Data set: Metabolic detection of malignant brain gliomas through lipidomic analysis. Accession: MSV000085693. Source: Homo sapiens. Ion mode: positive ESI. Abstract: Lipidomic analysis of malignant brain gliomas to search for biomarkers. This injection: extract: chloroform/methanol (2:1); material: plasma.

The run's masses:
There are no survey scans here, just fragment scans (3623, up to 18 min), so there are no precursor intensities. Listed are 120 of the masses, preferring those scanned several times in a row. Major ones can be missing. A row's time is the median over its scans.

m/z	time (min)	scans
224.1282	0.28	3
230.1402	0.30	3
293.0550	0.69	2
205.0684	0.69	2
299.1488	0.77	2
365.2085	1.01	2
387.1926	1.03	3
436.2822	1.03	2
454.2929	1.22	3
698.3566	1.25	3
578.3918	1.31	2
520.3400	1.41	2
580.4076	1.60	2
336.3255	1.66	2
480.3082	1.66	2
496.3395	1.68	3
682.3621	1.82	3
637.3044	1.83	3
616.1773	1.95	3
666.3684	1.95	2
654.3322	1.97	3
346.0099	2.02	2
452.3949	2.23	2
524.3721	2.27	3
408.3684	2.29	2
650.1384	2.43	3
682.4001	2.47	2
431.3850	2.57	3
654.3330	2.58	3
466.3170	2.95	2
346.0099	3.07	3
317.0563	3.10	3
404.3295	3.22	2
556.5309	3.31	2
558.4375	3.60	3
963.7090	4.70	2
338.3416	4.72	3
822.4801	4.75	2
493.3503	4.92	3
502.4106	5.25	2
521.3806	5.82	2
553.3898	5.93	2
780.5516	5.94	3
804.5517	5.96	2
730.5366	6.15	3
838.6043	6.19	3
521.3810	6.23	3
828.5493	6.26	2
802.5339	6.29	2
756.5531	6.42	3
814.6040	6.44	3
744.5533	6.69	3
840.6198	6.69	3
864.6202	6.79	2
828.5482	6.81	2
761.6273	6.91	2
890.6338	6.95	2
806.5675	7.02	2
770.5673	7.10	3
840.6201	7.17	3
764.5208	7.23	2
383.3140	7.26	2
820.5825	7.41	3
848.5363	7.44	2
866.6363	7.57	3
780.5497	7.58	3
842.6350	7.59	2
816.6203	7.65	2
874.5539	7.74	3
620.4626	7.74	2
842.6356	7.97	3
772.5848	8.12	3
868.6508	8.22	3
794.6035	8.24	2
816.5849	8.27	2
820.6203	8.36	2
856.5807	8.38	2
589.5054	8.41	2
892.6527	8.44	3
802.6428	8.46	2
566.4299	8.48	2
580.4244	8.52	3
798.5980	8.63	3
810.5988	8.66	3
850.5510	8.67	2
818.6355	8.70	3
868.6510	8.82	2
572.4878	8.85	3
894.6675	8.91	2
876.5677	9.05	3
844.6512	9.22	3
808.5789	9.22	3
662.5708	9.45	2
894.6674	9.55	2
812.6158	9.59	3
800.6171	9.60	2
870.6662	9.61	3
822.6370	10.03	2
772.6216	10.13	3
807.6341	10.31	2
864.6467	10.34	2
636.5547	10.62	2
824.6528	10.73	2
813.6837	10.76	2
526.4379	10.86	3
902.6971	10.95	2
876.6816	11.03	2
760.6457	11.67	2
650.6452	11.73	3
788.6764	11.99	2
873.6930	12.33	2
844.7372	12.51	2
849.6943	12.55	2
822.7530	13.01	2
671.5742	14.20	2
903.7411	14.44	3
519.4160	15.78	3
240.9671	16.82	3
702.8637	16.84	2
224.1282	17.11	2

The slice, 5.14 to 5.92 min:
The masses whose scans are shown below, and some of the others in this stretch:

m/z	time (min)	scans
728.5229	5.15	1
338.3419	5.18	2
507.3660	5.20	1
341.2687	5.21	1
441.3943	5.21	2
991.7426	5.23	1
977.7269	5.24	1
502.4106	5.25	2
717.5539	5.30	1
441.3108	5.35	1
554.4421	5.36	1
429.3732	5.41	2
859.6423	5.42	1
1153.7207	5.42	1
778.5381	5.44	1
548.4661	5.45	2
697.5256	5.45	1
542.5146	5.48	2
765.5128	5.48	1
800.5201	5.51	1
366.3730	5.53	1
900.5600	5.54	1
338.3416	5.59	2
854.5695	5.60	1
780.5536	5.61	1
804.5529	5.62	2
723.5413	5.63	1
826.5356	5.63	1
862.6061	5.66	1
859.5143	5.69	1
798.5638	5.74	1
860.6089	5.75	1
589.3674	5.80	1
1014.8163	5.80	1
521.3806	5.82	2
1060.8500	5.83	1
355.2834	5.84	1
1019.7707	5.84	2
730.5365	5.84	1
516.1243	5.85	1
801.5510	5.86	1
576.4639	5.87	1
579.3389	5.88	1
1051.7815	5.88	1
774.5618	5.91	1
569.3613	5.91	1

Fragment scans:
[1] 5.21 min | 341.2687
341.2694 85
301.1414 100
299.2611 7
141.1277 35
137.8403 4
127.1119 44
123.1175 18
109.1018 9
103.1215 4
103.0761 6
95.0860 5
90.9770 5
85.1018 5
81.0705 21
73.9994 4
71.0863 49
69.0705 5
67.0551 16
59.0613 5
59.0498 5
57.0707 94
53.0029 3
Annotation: The ion is C20H37O4+. Possibly formed in the source.
Annotated peaks: m/z 57.0707 C4H9+; m/z 59.0498 C3H7O+; m/z 67.0551 C5H7+; m/z 69.0705 C5H9+; m/z 71.0863 C5H11+; m/z 81.0705 C6H9+; m/z 85.1018 C6H13+; m/z 95.0860 C7H11+; m/z 103.0761 C5H11O2+; m/z 109.1018 C8H13+; m/z 123.1175 C9H15+; m/z 127.1119 C8H15O+; m/z 141.1277 C9H17O+; m/z 341.2694 C20H37O4+ (precursor)

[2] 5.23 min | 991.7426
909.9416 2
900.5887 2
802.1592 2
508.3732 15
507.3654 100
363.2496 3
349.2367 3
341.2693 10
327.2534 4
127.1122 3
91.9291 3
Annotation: Ion formula probably C56H104NaO12+.

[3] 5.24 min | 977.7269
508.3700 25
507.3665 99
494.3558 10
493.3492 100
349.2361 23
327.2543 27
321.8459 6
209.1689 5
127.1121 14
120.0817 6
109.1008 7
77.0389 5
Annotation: Small ions: 120.0817 C8H10N+, 109.1008 C8H13+.

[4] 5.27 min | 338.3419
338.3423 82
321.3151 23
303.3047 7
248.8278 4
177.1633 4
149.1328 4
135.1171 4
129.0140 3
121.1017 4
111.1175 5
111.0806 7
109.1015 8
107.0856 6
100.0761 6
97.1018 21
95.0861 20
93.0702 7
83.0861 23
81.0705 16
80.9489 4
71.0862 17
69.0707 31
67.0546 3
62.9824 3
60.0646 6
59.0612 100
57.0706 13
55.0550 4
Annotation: The ion is C22H44NO+.
Annotated peaks: m/z 57.0706 C4H9+; m/z 69.0707 C5H9+; m/z 71.0862 C5H11+; m/z 81.0705 C6H9+; m/z 83.0861 C6H11+; m/z 93.0702 C7H9+; m/z 95.0861 C7H11+; m/z 97.1018 C7H13+; m/z 100.0761 C5H10NO+; m/z 107.0856 C8H11+; m/z 109.1015 C8H13+; m/z 111.0806 C7H11O+; m/z 111.1175 C8H15+; m/z 121.1017 C9H13+; m/z 135.1171 C10H15+; m/z 149.1328 C11H17+; m/z 303.3047 C22H39+ (H2O + NH3 lost); m/z 321.3151 C22H41O+ (NH3 lost); m/z 338.3423 C22H44NO+ (precursor)

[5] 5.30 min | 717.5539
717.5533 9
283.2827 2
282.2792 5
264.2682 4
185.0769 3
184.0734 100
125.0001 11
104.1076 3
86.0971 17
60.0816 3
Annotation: Ion formula probably C39H78N2O7P+.
Annotated peaks: m/z 86.0971 C5H12N+; m/z 125.0001 C2H6O4P+; m/z 184.0734 C5H15NO4P+; m/z 282.2792 C18H36NO+; m/z 717.5533 C39H78N2O7P+ (precursor)

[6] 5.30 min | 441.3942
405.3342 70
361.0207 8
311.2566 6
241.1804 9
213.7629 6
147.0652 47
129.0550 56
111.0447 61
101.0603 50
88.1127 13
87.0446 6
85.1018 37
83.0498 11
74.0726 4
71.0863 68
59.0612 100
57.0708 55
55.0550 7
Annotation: C27H53O4+; most likely C27H52O4 as [M+H]+. No structure assigned. Class: Fatty Acyls.
Annotated peaks: m/z 55.0550 C4H7+; m/z 57.0708 C4H9+; m/z 71.0863 C5H11+; m/z 83.0498 C5H7O+; m/z 85.1018 C6H13+; m/z 87.0446 C4H7O2+; m/z 101.0603 C5H9O2+; m/z 111.0447 C6H7O2+; m/z 129.0550 C6H9O3+; m/z 147.0652 C6H11O4+; m/z 241.1804 C14H25O3+
Possible structures for C27H52O4 [M+H]+ (probability): 0.14 CCCCCCCCCCCCCOC(=O)CCCCC(=O)OCCCCCCCC (in silico); 0.86 other

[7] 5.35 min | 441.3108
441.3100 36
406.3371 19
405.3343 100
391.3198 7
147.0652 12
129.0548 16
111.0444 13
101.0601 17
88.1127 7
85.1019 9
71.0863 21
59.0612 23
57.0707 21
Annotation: Mass differences fit HCl to 405.3343. Small ions: 88.1127 C5H14N+, 85.1019 C6H13+, 71.0863 C5H11+, 59.0612 C2H7N2+, 57.0707 C4H9+.

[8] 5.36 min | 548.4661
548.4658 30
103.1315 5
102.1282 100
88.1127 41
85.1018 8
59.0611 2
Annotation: Ion formula probably C32H63NNaO4+. Another ion of the same compound would help confirm this.
Annotated peaks: m/z 85.1018 C6H13+; m/z 88.1127 C5H14N+; m/z 102.1282 C6H16N+; m/z 548.4658 C32H63NNaO4+ (precursor)

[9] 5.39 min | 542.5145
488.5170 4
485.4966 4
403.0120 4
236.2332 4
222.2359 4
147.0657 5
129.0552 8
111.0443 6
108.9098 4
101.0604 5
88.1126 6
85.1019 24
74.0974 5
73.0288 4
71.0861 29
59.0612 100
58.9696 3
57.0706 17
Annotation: Small ions: 129.0552 C6H9O3+, 101.0604 C5H9O2+, 88.1126 C5H14N+, 85.1019 C6H13+, 71.0861 C5H11+, 59.0612 C2H7N2+, 57.0706 C4H9+.

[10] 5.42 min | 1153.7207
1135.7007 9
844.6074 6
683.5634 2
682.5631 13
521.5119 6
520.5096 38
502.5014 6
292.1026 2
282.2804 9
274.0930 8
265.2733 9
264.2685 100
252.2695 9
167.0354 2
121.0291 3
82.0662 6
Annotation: [M+H]+ of C57H104N2O21; a weak lead is GM3 d18:1/16:0, CCCCCCCCCCCCCC=CC(O)C(COC1OC(CO)C(OC2OC(CO)C(O)C(OC3(C(=O)O)CC(O)C(NC(C)=O)C(C(O)C(O)CO)O3)C2O)C(O)C1O)NC(=O)CCCCCCCCCCCCCCC or something close to it. Class: Sphingolipids.
Annotated peaks: m/z 82.0662 C5H8N+; m/z 252.2695 C17H34N+; m/z 264.2685 C18H34N+; m/z 274.0930 C11H16NO7+; m/z 282.2804 C18H36NO+; m/z 502.5014 C34H64NO+; m/z 682.5631 C40H76NO7+

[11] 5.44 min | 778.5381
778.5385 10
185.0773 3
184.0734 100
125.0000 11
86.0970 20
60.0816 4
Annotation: Fragments are those of a phosphatidylcholine. Mass fits PC 36:6, C44H76NO8P, as [M+H]+. Sum composition; the individual chains are not resolved.
Annotated peaks: m/z 60.0816 C3H10N+; m/z 86.0970 C5H12N+; m/z 125.0000 C2H6O4P+; m/z 184.0734 C5H15NO4P+; m/z 778.5385 C44H77NO8P+ (precursor)

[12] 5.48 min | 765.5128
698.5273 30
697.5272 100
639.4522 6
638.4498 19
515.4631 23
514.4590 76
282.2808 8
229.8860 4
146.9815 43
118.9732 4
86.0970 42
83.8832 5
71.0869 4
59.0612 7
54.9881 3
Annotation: Small ions: 86.0970 C5H12N+, 59.0612 C2H7N2+. Possible markers: 86.0970 (leucine or isoleucine immonium).

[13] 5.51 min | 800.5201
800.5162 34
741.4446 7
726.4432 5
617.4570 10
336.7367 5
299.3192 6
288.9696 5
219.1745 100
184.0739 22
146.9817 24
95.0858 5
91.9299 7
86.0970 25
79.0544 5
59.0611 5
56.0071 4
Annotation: Comes out with scan 11, and together they fit one molecule, C44H76NO8P, as [M+H]+ there and [M+Na]+ here. That would make the ion C44H76NNaO8P+.
Annotated peaks: m/z 79.0544 C6H7+; m/z 86.0970 C5H12N+; m/z 95.0858 C7H11+; m/z 146.9817 C2H5NaO4P+; m/z 219.1745 C15H23O+; m/z 800.5162 C44H76NNaO8P+ (precursor)

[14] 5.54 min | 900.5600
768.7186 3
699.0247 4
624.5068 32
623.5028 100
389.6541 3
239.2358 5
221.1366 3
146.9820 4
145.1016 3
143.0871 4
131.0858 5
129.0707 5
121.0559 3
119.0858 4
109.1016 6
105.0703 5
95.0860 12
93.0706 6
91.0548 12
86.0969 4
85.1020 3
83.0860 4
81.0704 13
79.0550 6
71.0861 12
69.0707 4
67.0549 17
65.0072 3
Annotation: Tentatively the lipid PI 38:6 (C47H79O13P, [M+NH4]+).
Annotated peaks: m/z 67.0549 C5H7+; m/z 69.0707 C5H9+; m/z 71.0861 C5H11+; m/z 79.0550 C6H7+; m/z 81.0704 C6H9+; m/z 83.0860 C6H11+; m/z 91.0548 C7H7+; m/z 93.0706 C7H9+; m/z 95.0860 C7H11+; m/z 105.0703 C8H9+; m/z 109.1016 C8H13+; m/z 129.0707 C10H9+; m/z 131.0858 C10H11+

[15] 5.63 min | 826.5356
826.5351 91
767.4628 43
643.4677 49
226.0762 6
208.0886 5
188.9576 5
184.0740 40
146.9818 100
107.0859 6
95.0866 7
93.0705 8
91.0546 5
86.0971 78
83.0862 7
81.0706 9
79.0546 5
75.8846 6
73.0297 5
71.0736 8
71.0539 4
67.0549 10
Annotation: C46H78NNaO8P+; most likely C46H78NO8P as [M+Na]+. No structure assigned. Class: Glycerophospholipids.
Annotated peaks: m/z 67.0549 C5H7+; m/z 79.0546 C6H7+; m/z 81.0706 C6H9+; m/z 83.0862 C6H11+; m/z 86.0971 C5H12N+; m/z 91.0546 C7H7+; m/z 93.0705 C7H9+; m/z 95.0866 C7H11+; m/z 107.0859 C8H11+; m/z 146.9818 C2H5NaO4P+; m/z 188.9576 C3H3NaO6P+; m/z 767.4628 C43H69NaO8P+ (C3H9N lost); m/z 826.5351 C46H78NNaO8P+ (precursor)

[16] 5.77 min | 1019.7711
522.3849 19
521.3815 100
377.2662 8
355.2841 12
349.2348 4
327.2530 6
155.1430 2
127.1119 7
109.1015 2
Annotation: The ion is C58H108NaO12+. Much of the strong signal is not assigned to this ion.

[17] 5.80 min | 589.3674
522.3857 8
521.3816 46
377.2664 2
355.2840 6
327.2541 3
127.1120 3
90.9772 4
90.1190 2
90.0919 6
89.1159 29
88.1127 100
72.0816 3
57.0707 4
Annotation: Small ions: 90.0919 C4H12NO+, 88.1127 C5H14N+. Tentative formulas, best first: C33H53N2O5S+, score 0.15.

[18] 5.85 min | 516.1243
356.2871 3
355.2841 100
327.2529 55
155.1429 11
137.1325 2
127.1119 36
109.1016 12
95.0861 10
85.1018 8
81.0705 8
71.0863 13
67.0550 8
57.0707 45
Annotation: Small ions: 109.1016 C8H13+, 95.0861 C7H11+, 85.1018 C6H13+, 81.0705 C6H9+, 71.0863 C5H11+, 67.0550 C5H7+, 57.0707 C4H9+.

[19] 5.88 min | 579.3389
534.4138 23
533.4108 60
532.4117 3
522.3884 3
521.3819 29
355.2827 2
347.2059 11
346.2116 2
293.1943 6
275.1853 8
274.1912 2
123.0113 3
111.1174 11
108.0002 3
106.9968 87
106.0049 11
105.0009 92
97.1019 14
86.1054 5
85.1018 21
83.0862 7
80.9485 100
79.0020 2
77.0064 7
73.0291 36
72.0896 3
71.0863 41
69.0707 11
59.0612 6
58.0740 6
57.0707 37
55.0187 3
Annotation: Small ions: 111.1174 C8H15+, 97.1019 C7H13+, 85.1018 C6H13+, 83.0862 C6H11+, 73.0291 C3H5O2+, 71.0863 C5H11+, 69.0707 C5H9+, 59.0612 C2H7N2+, 57.0707 C4H9+.

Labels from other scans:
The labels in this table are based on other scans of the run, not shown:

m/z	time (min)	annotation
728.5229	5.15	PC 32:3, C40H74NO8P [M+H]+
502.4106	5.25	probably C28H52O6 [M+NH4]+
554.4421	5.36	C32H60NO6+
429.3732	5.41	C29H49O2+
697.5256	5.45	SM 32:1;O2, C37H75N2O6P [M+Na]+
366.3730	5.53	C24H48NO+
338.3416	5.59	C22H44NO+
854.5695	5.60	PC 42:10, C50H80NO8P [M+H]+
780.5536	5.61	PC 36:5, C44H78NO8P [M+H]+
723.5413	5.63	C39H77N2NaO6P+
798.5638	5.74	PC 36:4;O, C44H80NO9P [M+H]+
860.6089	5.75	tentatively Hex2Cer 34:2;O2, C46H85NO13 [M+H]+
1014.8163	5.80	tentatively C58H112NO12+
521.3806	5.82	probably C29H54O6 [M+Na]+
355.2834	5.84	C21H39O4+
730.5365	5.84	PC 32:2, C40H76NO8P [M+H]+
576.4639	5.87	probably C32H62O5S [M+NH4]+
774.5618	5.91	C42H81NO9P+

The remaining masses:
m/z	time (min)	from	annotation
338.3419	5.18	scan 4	C22H44NO+
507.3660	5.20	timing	probably [M+Na]+ of the molecule that gives 502.4106 (C28H52O6)
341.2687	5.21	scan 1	C20H37O4+
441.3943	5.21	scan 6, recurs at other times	probably C27H52O4 [M+H]+ (perhaps background, or a peak's tail)
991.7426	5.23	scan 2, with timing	probably [2M+Na]+ of the molecule that gives 502.4106 (C28H52O6)
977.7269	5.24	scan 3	unassigned
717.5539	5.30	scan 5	tentatively C39H78N2O7P+
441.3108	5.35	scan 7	unassigned
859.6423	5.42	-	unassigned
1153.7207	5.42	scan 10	tentatively GM3 d18:1/16:0 or an isomer, C57H104N2O21 [M+H]+
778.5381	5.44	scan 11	PC 36:6, C44H76NO8P [M+H]+
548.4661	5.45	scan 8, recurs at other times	tentatively C32H63NNaO4+ (perhaps background, or a peak's tail)
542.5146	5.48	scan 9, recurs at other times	unassigned (perhaps background, or a peak's tail)
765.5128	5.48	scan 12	unassigned
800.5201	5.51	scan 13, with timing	probably [M+Na]+ of the molecule that gives 778.5381 (PC 36:6)
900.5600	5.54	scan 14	tentatively PI 38:6, C47H79O13P [M+NH4]+
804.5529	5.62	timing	probably [M+H]+ of the molecule that gives 826.5356 (C46H78NO8P)
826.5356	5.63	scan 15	probably C46H78NO8P [M+Na]+
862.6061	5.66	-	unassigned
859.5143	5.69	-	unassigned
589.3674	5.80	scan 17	unassigned
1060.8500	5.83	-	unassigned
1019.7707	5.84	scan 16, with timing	probably [2M+Na]+ of the molecule that gives 521.3806 (C29H54O6)
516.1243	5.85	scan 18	unassigned
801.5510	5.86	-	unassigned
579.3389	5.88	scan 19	unassigned
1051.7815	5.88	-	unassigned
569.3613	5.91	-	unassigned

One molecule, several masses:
- At 5.25 min, 3 masses probably come from one molecule, C28H52O6: 502.4106 [M+NH4]+, 507.3660 [M+Na]+ and 991.7426 [2M+Na]+.
- At 5.44 min, 2 masses probably come from one molecule, PC 36:6 (C44H76NO8P): 778.5381 [M+H]+ and 800.5201 [M+Na]+.
- At 5.63 min, 2 masses probably come from one molecule, C46H78NO8P: 826.5356 [M+Na]+ and 804.5529 [M+H]+.
- At 5.82 min, 2 masses probably come from one molecule, C29H54O6: 521.3806 [M+Na]+ and 1019.7707 [2M+Na]+.